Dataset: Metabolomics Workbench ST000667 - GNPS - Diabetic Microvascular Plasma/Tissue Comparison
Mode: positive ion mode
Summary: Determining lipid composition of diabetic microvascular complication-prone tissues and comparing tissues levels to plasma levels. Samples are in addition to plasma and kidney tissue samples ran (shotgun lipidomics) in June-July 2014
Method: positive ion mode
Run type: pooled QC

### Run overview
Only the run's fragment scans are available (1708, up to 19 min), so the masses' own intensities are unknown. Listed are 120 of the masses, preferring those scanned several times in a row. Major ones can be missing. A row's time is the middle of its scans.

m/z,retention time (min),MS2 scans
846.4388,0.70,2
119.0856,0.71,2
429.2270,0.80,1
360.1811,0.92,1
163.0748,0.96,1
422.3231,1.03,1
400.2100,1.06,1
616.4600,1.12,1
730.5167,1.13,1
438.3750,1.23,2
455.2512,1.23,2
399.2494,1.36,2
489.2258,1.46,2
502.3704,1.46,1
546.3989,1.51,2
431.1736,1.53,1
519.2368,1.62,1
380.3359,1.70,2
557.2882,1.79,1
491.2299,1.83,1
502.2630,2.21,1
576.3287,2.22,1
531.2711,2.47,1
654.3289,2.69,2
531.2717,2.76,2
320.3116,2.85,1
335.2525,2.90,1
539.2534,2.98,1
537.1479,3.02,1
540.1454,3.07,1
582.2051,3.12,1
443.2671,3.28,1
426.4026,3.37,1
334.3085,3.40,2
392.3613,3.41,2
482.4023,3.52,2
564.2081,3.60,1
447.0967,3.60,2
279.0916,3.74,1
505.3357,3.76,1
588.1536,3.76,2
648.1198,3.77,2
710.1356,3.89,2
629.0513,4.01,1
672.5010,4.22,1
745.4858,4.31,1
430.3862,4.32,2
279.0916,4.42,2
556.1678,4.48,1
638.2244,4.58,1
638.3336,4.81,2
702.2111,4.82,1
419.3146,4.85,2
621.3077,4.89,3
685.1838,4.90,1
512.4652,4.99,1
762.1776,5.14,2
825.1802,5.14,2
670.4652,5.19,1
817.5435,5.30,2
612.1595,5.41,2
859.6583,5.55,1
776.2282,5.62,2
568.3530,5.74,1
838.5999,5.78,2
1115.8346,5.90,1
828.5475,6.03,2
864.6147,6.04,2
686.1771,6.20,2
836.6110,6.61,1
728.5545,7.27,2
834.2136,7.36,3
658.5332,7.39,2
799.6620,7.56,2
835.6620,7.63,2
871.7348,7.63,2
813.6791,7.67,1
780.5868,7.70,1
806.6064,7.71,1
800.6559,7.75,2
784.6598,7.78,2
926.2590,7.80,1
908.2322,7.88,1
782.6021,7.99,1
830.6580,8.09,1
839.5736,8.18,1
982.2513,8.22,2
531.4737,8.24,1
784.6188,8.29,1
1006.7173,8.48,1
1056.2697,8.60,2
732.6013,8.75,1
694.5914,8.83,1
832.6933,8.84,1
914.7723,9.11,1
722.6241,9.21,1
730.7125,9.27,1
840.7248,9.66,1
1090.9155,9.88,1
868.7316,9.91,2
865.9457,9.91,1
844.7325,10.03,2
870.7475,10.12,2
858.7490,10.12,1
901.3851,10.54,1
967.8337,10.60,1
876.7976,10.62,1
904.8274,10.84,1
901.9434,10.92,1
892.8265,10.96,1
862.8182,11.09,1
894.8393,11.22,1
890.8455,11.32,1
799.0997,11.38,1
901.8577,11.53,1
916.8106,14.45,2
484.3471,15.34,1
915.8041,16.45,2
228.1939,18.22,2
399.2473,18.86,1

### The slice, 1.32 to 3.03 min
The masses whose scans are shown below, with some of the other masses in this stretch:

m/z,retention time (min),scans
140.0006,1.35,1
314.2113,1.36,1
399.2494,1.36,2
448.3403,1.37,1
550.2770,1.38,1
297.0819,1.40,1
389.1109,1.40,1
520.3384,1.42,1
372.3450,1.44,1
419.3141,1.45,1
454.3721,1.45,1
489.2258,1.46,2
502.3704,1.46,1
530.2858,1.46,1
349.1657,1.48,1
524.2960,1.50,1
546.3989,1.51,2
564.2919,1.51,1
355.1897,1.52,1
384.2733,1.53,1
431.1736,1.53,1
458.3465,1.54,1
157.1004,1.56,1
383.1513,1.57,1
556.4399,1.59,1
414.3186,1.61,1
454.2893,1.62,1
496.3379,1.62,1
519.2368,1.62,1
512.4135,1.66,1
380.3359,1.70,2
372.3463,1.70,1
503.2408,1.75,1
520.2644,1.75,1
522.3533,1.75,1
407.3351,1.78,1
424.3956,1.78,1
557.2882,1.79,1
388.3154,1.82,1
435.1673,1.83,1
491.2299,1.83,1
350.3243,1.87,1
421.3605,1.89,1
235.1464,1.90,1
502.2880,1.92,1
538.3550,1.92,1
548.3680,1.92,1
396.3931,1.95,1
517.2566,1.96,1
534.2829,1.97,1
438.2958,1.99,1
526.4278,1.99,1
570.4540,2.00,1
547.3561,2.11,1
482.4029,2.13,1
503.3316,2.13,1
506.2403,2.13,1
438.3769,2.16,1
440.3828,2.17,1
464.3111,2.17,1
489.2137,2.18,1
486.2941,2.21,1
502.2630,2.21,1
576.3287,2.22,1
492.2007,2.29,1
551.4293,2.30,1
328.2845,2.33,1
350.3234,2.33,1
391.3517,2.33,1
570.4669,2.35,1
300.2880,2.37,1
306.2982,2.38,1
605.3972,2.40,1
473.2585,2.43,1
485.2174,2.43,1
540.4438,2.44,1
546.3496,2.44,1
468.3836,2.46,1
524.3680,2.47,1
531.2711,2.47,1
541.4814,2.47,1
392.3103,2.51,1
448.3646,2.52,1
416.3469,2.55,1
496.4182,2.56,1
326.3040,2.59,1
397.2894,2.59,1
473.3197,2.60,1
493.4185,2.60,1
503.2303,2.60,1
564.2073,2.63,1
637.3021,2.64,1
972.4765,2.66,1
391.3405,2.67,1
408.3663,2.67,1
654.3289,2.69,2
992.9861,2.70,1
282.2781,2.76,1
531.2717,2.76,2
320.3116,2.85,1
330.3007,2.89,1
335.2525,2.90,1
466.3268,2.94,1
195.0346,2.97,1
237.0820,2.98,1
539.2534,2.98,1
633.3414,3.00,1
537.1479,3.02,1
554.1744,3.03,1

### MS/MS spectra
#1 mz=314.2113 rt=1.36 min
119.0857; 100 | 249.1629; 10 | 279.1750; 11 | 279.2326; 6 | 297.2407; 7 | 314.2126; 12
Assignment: Ion C20H28NO2+, likely [M+NH4]+ of C20H24O2; structure open.
Peak formulas, by exact mass:
314.2126 precursor
279.1750 C20H23O+ (H2O + NH3 lost)
249.1629 C19H21+
119.0857 C9H11+

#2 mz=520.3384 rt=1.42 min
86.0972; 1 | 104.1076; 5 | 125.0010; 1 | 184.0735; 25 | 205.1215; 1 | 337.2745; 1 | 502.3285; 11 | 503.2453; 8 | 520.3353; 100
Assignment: Level 3: LPC 18:2 | C26H50NO7P | [M+H]+.
Peak formulas, by exact mass:
520.3353 precursor
502.3285 C26H49NO6P+ (H2O lost)
337.2745 C21H37O3+
205.1215 C13H17O2+
184.0735 C5H15NO4P+
125.0010 C2H6O4P+
104.1076 C5H14NO+
86.0972 C5H12N+

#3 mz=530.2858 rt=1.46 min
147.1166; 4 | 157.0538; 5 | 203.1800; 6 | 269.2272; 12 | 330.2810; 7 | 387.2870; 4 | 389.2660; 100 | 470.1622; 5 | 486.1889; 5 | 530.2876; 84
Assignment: The ion is C26H45NO8P+. Class: Glycerophospholipids.
Peak formulas, by exact mass:
530.2876 precursor
389.2660 C24H37O4+
387.2870 C25H39O3+
330.2810 C22H36NO+
269.2272 C20H29+
203.1800 C15H23+
147.1166 C11H15+

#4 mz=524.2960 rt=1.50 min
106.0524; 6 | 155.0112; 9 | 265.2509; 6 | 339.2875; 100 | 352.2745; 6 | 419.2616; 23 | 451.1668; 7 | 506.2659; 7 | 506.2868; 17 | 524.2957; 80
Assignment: Tentative: LPS 18:1 (C24H46NO9P, [M+H]+). Double-bond position and branching are not determined. Belongs to lysophosphatidylserine.
Peak formulas, by exact mass:
524.2957 precursor
506.2868 C24H45NO8P+ (H2O lost)
339.2875 C21H39O3+
265.2509 C18H33O+
155.0112 C3H8O5P+

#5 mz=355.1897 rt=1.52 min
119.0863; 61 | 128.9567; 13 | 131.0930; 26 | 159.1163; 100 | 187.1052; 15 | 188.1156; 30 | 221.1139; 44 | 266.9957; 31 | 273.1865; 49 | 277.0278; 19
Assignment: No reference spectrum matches. Formula: undetermined. Low-mass fragments fit 159.1163 C12H15+, 119.0863 C9H11+.

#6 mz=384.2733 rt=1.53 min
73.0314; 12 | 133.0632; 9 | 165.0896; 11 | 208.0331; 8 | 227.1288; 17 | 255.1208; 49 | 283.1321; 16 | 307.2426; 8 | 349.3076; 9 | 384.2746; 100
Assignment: Best ion formula, uncertain: C21H38NO5+.

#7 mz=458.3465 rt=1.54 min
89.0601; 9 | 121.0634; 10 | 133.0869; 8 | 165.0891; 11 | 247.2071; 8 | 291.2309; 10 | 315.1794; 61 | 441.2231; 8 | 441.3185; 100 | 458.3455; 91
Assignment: Ion C25H48NO6+, likely [M+NH4]+ of C25H44O6; structure open. Class: Benzene and substituted derivatives.
Chance of each structure for C25H44O6 [M+NH4]+:
CCCCCCC(C)(C)c1ccc(OCCOCCOCCOCCOCCO)cc1, p=0.50
CCCCCCCCCc1ccc(OCCOCCOCCOCCOCCO)cc1, p=0.06
CCC(C)CCC(CC)c1ccc(OCCOCCOCCOCCOCCO)cc1, p=0.04
CCCCCC(C)(CC)c1ccc(OCCOCCOCCOCCOCCO)cc1, p=0.04
not listed, p=0.36
Peak formulas, by exact mass:
458.3455 precursor
441.3185 C25H45O6+ (NH3 lost)
315.1794 C16H27O6+
247.2071 C17H27O+
121.0634 C8H9O+

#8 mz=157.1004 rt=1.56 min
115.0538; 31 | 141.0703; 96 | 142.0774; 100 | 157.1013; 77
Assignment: The ion is C12H13+.
Peak formulas, by exact mass:
157.1013 precursor
141.0703 C11H9+ (CH4 lost)
115.0538 C9H7+ (C3H6 lost)

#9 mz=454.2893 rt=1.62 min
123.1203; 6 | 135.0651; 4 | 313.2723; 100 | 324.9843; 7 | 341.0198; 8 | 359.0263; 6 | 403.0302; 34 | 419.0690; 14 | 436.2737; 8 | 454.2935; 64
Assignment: Level 3: LPE 16:0 | C21H44NO7P | [M+H]+.
Peak formulas, by exact mass:
454.2935 precursor
313.2723 C19H37O3+
135.0651 C5H11O4+

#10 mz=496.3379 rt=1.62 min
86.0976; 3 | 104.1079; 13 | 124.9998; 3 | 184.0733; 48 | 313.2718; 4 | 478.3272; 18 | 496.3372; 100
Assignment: Fragments are those of a lysophosphatidylcholine. Mass fits LPC 16:0, C24H50NO7P, as [M+H]+.
Peak formulas, by exact mass:
496.3372 precursor
478.3272 C24H49NO6P+ (H2O lost)
313.2718 C19H37O3+
184.0733 C5H15NO4P+
124.9998 C2H6O4P+
104.1079 C5H14NO+
86.0976 C5H12N+

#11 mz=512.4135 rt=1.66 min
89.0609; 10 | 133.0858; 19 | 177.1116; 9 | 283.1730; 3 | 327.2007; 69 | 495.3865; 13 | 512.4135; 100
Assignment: Ion C26H58NO8+, likely [M+NH4]+ of C26H54O8; structure open. Class: Organooxygen compounds.
Chance of each structure for C26H54O8 [M+NH4]+:
Dodecylheptaglycol, CCCCCCCCCCCCOCCOCCOCCOCCOCCOCCOCCO, p=0.18
CCCCCCCCCCC(C)OCCOCCOCCOCCOCCOCCOCCO (in silico), p=0.07
CCCCCCCC(CCCC)OCCOCCOCCOCCOCCOCCOCCO, p=0.06
not listed, p=0.69
Peak formulas, by exact mass:
512.4135 precursor
495.3865 C26H55O8+ (NH3 lost)
327.2007 C14H31O8+
283.1730 C12H27O7+
177.1116 C8H17O4+
133.0858 C6H13O3+
89.0609 C4H9O2+

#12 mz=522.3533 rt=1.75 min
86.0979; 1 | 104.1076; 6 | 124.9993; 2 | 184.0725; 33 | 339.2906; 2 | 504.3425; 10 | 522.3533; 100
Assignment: lysophosphatidylcholine; LPC 18:1; C26H52NO7P; [M+H]+.
Peak formulas, by exact mass:
522.3533 precursor
504.3425 C26H51NO6P+ (H2O lost)
339.2906 C21H39O3+
184.0725 C5H15NO4P+
124.9993 C2H6O4P+
104.1076 C5H14NO+

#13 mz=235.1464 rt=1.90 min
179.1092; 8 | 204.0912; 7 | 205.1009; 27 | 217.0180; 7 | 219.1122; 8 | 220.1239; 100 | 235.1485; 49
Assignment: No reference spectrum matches. Ranked ion formulas (unconfirmed): C18H19+ 0.70.

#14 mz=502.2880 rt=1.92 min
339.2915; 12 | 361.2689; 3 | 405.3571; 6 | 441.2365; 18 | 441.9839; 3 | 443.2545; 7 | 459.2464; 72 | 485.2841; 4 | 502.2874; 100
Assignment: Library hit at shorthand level: LPE 18:1 | C23H46NO7P | [M+Na]+. Class: lysophosphatidylethanolamine.
Peak formulas, by exact mass:
502.2874 precursor
459.2464 C21H41NaO7P+ (C2H5N lost)
441.2365 C21H39NaO6P+ (C2H7NO lost)
361.2689 C21H38NaO3+
339.2915 C21H39O3+

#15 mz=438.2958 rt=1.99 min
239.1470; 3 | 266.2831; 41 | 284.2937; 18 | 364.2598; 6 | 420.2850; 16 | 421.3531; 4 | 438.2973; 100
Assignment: Level 3: C21H44NO6P | [M+H]+ | LPE O-16:1 or isomer. Class: ether lysophosphatidylethanolamine.
Peak formulas, by exact mass:
438.2973 precursor
420.2850 C21H43NO5P+ (H2O lost)
364.2598 C18H39NO4P+ (C3H6O2 lost)
284.2937 C18H38NO+
266.2831 C18H36N+

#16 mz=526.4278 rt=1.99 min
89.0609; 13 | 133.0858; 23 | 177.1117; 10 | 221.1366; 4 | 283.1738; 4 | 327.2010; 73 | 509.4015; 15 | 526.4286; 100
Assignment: Ion C27H60NO8+, likely [M+NH4]+ of C27H56O8; structure open. Class: Organooxygen compounds.
Peak formulas, by exact mass:
526.4286 precursor
509.4015 C27H57O8+ (NH3 lost)
327.2010 C14H31O8+
283.1738 C12H27O7+

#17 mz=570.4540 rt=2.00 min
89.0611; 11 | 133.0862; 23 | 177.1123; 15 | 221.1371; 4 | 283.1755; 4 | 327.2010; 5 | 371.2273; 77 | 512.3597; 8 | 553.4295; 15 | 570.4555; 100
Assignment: Ion C29H64NO9+, likely [M+NH4]+ of C29H60O9; structure open. Class: Organooxygen compounds.
Chance of each structure for C29H60O9 [M+NH4]+:
CCCCCCCCCCCC(C)OCCOCCOCCOCCOCCOCCOCCOCCO, p=0.23
CCCCCCCCCCCCCOCCOCCOCCOCCOCCOCCOCCOCCO, p=0.06
CCCCCCC(CCCCCC)OCCOCCOCCOCCOCCOCCOCCOCCO (in silico), p=0.03
not listed, p=0.68
Peak formulas, by exact mass:
570.4555 precursor
553.4295 C29H61O9+ (NH3 lost)
371.2273 C16H35O9+
327.2010 C14H31O8+
283.1755 C12H27O7+
221.1371 C10H21O5+
177.1123 C8H17O4+
133.0862 C6H13O3+

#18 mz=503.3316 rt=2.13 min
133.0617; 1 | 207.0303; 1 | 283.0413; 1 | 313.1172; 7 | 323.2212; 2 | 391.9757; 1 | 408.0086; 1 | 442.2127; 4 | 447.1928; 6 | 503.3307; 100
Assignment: Best ion formula, uncertain: C25H52KO7+. This ion alone may not settle the call.

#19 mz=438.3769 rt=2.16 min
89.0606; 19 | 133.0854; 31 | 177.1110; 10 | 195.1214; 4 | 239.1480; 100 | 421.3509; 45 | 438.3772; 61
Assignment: Ion C23H52NO6+, likely [M+NH4]+ of C23H48O6; structure open. Class: Organooxygen compounds.
Chance of each structure for C23H48O6 [M+NH4]+:
2-[2-[2-[2-(2-tridecoxyethoxy)ethoxy]ethoxy]ethoxy]ethanol, CCCCCCCCCCCCCOCCOCCOCCOCCOCCO, p=0.20
CCCCCCCCCCCC(C)OCCOCCOCCOCCOCCO (in silico), p=0.08
CC(C)CC(C)CCCC(C)CCOCCOCCOCCOCCOCCO, p=0.03
not listed, p=0.69
Peak formulas, by exact mass:
438.3772 precursor
421.3509 C23H49O6+ (NH3 lost)
239.1480 C10H23O6+
195.1214 C8H19O5+

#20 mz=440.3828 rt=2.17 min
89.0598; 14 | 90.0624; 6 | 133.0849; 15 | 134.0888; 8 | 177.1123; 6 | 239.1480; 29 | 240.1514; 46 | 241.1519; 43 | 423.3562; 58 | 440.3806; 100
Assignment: Best ion formula, uncertain: C23H52NO6+. What was isolated is the M+2 isotope of that ion.

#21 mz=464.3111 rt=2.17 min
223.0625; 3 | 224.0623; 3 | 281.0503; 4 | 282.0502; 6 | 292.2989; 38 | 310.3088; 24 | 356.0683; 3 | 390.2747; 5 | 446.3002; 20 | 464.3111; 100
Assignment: C23H46NO6P, [M+H]+: LPE O-18:2 or an isomer (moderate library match). Belongs to ether lysophosphatidylethanolamine.
Peak formulas, by exact mass:
464.3111 precursor
446.3002 C23H45NO5P+ (H2O lost)
390.2747 C20H41NO4P+ (C3H6O2 lost)
310.3088 C20H40NO+
292.2989 C20H38N+

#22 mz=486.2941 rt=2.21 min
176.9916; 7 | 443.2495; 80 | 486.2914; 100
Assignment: Elutes with scan 21, and the two masses fit one molecule, C23H46NO6P, as [M+H]+ there and [M+Na]+ here. Likely the lipid LPE O-18:2 (C23H46NO6P, [M+Na]+).
Peak formulas, by exact mass:
486.2914 precursor
443.2495 C21H41NaO6P+ (C2H5N lost)
176.9916 C3H7NaO5P+

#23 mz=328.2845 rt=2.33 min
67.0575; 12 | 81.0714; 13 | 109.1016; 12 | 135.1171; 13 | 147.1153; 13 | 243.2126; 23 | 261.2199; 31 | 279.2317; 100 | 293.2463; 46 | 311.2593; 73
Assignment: A weak lead: FA 18:2;O methyl ester, C19H34O3, [M+NH4]+.
Peak formulas, by exact mass:
311.2593 C19H35O3+ (NH3 lost)
293.2463 C19H33O2+ (H2O + NH3 lost)
279.2317 C18H31O2+
261.2199 C18H29O+
135.1171 C10H15+
109.1016 C8H13+

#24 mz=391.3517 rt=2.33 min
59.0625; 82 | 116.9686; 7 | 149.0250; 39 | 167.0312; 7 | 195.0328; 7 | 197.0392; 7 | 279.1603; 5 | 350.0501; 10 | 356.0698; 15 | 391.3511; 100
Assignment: The ion is C21H47N2O4+. This ion alone may not settle the call.

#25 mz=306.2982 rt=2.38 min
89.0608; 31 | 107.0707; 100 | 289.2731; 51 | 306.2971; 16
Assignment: Ion C17H40NO3+, likely [M+NH4]+ of C17H36O3; structure open. Class: Organooxygen compounds.
Chance of each structure for C17H36O3 [M+NH4]+:
2-(2-tridecoxyethoxy)ethanol, CCCCCCCCCCCCCOCCOCCO, p=0.44
2-[2-(11-methyldodecoxy)ethoxy]ethanol, CC(C)CCCCCCCCCCOCCOCCO, p=0.03
not listed, p=0.53
Peak formulas, by exact mass:
306.2971 precursor
289.2731 C17H37O3+ (NH3 lost)
107.0707 C4H11O3+

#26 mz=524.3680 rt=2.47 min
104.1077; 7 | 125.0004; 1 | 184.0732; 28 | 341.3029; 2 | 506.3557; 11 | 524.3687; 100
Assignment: lysophosphatidylcholine; LPC 18:0; C26H54NO7P; [M+H]+.
Peak formulas, by exact mass:
524.3687 precursor
341.3029 C21H41O3+
184.0732 C5H15NO4P+
125.0004 C2H6O4P+
104.1077 C5H14NO+

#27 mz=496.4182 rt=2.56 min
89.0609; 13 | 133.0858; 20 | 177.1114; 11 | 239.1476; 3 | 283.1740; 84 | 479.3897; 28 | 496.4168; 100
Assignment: Ion C26H58NO7+, likely [M+NH4]+ of C26H54O7; structure open. Class: Organooxygen compounds.
Peak formulas, by exact mass:
496.4168 precursor
283.1740 C12H27O7+
239.1476 C10H23O6+

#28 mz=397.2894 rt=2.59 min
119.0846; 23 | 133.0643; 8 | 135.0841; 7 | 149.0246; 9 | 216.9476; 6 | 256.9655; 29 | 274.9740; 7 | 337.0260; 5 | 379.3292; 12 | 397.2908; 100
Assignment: The ion is C21H42NaO5+. This ion alone may not settle the call.

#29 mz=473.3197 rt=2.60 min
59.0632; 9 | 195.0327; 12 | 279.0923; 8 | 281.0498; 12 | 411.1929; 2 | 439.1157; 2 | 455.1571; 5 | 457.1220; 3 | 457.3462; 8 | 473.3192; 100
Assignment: Best ion formula, uncertain: C24H50KO6+. This ion alone may not settle the call.

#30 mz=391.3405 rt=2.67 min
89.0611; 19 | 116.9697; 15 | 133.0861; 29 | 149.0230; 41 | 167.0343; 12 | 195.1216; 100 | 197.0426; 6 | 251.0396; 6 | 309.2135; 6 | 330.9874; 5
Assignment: Ion C22H47O5+, likely [M+H]+ of C22H46O5; structure open. Class: Organooxygen compounds.
Chance of each structure for C22H46O5 [M+H]+:
2-[2-[2-(2-tetradecoxyethoxy)ethoxy]ethoxy]ethanol, CCCCCCCCCCCCCCOCCOCCOCCOCCO, p=0.38
CCCCCCCCCCCCC(C)OCCOCCOCCOCCO (in silico), p=0.03
not listed, p=0.59
Peak formulas, by exact mass:
195.1216 C8H19O5+

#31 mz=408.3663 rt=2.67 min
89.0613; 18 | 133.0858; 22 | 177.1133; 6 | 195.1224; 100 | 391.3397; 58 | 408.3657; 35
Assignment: Elutes with scan 30, and together they fit one molecule, C22H46O5, as [M+H]+ there and [M+NH4]+ here. [M+NH4]+ of C22H46O5; a weak lead is 2-[2-[2-(2-tetradecoxyethoxy)ethoxy]ethoxy]ethanol, CCCCCCCCCCCCCCOCCOCCOCCOCCO or something close to it. Class: Organooxygen compounds.
Peak formulas, by exact mass:
408.3657 precursor
391.3397 C22H47O5+ (NH3 lost)
195.1224 C8H19O5+

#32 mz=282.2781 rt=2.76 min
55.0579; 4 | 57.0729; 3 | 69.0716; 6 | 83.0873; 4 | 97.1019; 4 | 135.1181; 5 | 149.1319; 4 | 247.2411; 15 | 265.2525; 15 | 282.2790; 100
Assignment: Ion C18H36NO+, likely [M+H]+ of C18H35NO; structure open. Class: Fatty Acyls.
Peak formulas, by exact mass:
282.2790 precursor
265.2525 C18H33O+ (NH3 lost)
247.2411 C18H31+ (H2O + NH3 lost)
149.1319 C11H17+
97.1019 C7H13+

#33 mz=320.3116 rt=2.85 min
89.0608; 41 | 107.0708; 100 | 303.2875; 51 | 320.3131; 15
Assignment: [M+NH4]+ of C18H38O3; a weak lead is 2-(2-tetradecoxyethoxy)ethanol, CCCCCCCCCCCCCCOCCOCCO or something close to it.
Peak formulas, by exact mass:
320.3131 precursor
303.2875 C18H39O3+ (NH3 lost)
107.0708 C4H11O3+

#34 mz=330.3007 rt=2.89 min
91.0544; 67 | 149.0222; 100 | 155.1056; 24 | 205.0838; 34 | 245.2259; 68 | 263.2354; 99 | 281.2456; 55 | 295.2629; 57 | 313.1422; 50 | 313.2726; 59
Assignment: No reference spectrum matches. Formula: undetermined. Low-mass fragments fit 91.0544 C7H7+. Possible markers: 91.0544 (benzyl or tropylium).

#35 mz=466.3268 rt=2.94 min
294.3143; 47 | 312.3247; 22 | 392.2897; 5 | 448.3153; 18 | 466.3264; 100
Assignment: Ion C23H49NO6P+, likely [M+H]+ of C23H48NO6P; structure open. Class: Glycerophospholipids.
Peak formulas, by exact mass:
466.3264 precursor
448.3153 C23H47NO5P+ (H2O lost)
392.2897 C20H43NO4P+ (C3H6O2 lost)
312.3247 C20H42NO+
294.3143 C20H40N+

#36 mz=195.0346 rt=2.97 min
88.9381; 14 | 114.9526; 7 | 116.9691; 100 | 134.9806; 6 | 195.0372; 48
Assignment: Likely inorganic or metal-containing ion.

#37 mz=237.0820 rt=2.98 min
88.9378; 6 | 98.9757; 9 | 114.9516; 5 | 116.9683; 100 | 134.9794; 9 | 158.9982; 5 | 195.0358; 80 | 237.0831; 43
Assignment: Likely inorganic or metal-containing ion.

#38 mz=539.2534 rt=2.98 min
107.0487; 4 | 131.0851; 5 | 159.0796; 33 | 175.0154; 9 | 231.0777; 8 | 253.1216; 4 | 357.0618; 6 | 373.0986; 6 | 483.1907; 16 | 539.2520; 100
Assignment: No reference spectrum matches. Formula: undetermined. Precursor loses C4H8 to 483.1907. Low-mass fragments fit 131.0851 C10H11+.

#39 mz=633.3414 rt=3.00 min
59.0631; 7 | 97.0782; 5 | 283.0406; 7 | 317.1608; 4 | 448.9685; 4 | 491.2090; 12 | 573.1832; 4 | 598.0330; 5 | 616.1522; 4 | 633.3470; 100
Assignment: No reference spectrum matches. Formula: undetermined.

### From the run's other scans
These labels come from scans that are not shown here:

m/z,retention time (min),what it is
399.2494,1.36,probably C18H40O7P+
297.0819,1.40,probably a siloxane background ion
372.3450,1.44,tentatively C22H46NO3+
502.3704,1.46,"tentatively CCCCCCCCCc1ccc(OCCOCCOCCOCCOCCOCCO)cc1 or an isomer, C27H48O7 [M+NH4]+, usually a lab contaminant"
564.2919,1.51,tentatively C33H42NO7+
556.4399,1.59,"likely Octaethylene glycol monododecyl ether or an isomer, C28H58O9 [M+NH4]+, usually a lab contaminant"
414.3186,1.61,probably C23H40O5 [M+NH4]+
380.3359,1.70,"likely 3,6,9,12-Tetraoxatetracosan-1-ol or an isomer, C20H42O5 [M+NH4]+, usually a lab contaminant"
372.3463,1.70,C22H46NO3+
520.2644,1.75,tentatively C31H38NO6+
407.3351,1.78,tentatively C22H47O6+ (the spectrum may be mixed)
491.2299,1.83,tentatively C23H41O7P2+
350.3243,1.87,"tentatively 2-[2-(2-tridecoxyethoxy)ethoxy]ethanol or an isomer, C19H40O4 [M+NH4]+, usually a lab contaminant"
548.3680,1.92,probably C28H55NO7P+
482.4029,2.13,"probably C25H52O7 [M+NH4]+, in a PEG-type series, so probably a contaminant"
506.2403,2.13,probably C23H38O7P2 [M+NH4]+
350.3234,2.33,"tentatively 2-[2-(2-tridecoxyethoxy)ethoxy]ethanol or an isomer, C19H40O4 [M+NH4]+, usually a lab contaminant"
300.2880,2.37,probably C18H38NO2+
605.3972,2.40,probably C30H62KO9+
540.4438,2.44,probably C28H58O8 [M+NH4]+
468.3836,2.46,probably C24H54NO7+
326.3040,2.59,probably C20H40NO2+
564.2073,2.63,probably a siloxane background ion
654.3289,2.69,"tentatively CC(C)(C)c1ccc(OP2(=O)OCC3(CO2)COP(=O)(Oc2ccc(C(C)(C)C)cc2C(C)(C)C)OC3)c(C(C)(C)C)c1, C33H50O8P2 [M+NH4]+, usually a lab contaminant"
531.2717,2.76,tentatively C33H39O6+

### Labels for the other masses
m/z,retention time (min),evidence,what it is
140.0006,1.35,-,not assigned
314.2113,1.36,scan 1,probably C20H24O2 [M+NH4]+
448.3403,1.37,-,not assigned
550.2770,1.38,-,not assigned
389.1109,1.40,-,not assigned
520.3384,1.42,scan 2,"LPC 18:2, C26H50NO7P [M+H]+"
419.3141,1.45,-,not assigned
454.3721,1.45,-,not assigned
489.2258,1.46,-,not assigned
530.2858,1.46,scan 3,C26H45NO8P+
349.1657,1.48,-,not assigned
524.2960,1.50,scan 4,"tentatively LPS 18:1 or an isomer, C24H46NO9P [M+H]+"
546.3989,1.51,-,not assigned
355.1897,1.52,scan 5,not assigned
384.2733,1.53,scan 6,tentatively C21H38NO5+
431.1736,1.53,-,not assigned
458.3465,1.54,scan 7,probably C25H44O6 [M+NH4]+
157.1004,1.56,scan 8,C12H13+
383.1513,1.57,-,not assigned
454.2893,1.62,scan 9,"LPE 16:0, C21H44NO7P [M+H]+"
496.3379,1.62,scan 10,"LPC 16:0, C24H50NO7P [M+H]+"
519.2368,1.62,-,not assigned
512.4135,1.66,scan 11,"probably C26H54O8 [M+NH4]+, in a PEG-type series, so probably a contaminant"
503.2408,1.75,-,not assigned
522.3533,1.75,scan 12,"LPC 18:1, C26H52NO7P [M+H]+"
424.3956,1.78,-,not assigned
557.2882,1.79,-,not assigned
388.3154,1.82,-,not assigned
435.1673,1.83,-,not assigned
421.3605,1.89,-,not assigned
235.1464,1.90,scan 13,not assigned
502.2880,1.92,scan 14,"putatively LPE 18:1, C23H46NO7P [M+Na]+"
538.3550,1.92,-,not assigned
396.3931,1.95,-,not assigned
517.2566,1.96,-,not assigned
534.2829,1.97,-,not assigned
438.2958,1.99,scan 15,"tentatively LPE O-16:1 or an isomer, C21H44NO6P [M+H]+"
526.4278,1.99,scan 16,"probably C27H56O8 [M+NH4]+, in a PEG-type series, so probably a contaminant"
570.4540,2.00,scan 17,"probably C29H60O9 [M+NH4]+, in a PEG-type series, so probably a contaminant"
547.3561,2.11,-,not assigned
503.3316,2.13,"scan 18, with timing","probably [M+K]+ of the molecule that gives 482.4029 (C25H52O7), in a PEG-type series, so probably a contaminant"
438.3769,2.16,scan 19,"probably C23H48O6 [M+NH4]+, in a PEG-type series, so probably a contaminant"
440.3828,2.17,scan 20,perhaps an isotope peak of C23H52NO6+
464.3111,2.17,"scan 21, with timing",probably [M+H]+ of the molecule that gives 486.2941 (likely LPE O-18:2)
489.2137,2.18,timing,probably [M+H]+ of the molecule that gives 506.2403 (C23H38O7P2)
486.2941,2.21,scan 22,"likely LPE O-18:2, C23H46NO6P [M+Na]+"
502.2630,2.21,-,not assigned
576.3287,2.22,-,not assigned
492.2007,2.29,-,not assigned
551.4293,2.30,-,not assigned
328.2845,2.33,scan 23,"tentatively FA 18:2;O methyl ester, C19H34O3 [M+NH4]+"
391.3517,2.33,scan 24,probably C21H47N2O4+
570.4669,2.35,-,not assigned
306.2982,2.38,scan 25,"probably C17H36O3 [M+NH4]+, in a PEG-type series, so probably a contaminant"
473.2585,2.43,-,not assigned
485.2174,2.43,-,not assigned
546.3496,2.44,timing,probably [M+Na]+ of the molecule that gives 524.3680 (LPC 18:0)
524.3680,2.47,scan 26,"LPC 18:0, C26H54NO7P [M+H]+"
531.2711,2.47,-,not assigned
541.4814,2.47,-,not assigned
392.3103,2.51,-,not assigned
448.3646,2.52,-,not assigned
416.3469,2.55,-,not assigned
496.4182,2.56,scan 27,probably C26H54O7 [M+NH4]+
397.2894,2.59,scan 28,probably C21H42NaO5+
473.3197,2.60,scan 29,tentatively C24H50KO6+
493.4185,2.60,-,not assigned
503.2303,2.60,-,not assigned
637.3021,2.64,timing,"probably [M+H]+ of the molecule that gives 654.3289 (C33H50O8P2), usually a lab contaminant"
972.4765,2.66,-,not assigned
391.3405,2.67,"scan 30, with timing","probably [M+H]+ of the molecule that gives 408.3663 (C22H46O5), usually a lab contaminant"
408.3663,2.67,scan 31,"tentatively 2-[2-[2-(2-tetradecoxyethoxy)ethoxy]ethoxy]ethanol or an isomer, C22H46O5 [M+NH4]+, usually a lab contaminant"
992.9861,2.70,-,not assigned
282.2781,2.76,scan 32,probably C18H35NO [M+H]+
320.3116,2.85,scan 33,"tentatively 2-(2-tetradecoxyethoxy)ethanol or an isomer, C18H38O3 [M+NH4]+, usually a lab contaminant"
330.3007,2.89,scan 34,not assigned
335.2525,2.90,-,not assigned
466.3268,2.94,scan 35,probably C23H48NO6P [M+H]+
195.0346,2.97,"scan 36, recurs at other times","probably an inorganic or metal-containing ion (perhaps background, or a peak's tail)"
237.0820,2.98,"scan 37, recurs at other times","probably an inorganic or metal-containing ion (perhaps background, or a peak's tail)"
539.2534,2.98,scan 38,not assigned
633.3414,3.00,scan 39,not assigned
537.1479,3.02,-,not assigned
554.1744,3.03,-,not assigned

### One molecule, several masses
- At 2.13 min, 2 masses probably come from one molecule, C25H52O7, in a PEG-type series, so probably a contaminant: 482.4029 [M+NH4]+ and 503.3316 [M+K]+.
- At 2.13 min, 2 masses probably come from one molecule, C23H38O7P2: 506.2403 [M+NH4]+ and 489.2137 [M+H]+.
- At 2.21 min, 2 masses probably come from one molecule, likely LPE O-18:2 (C23H46NO6P): 486.2941 [M+Na]+ and 464.3111 [M+H]+.
- At 2.47 min, 2 masses probably come from one molecule, LPC 18:0 (C26H54NO7P): 524.3680 [M+H]+ and 546.3496 [M+Na]+.
- At 2.67 min, 2 masses probably come from one molecule, tentatively 2-[2-[2-(2-tetradecoxyethoxy)ethoxy]ethoxy]ethanol or an isomer (C22H46O5), usually a lab contaminant: 408.3663 [M+NH4]+ and 391.3405 [M+H]+.
- At 2.69 min, 2 masses probably come from one molecule, tentatively CC(C)(C)c1ccc(OP2(=O)OCC3(CO2)COP(=O)(Oc2ccc(C(C)(C)C)cc2C(C)(C)C)OC3)c(C(C)(C)C)c1 (C33H50O8P2), usually a lab contaminant: 654.3289 [M+NH4]+ and 637.3021 [M+H]+.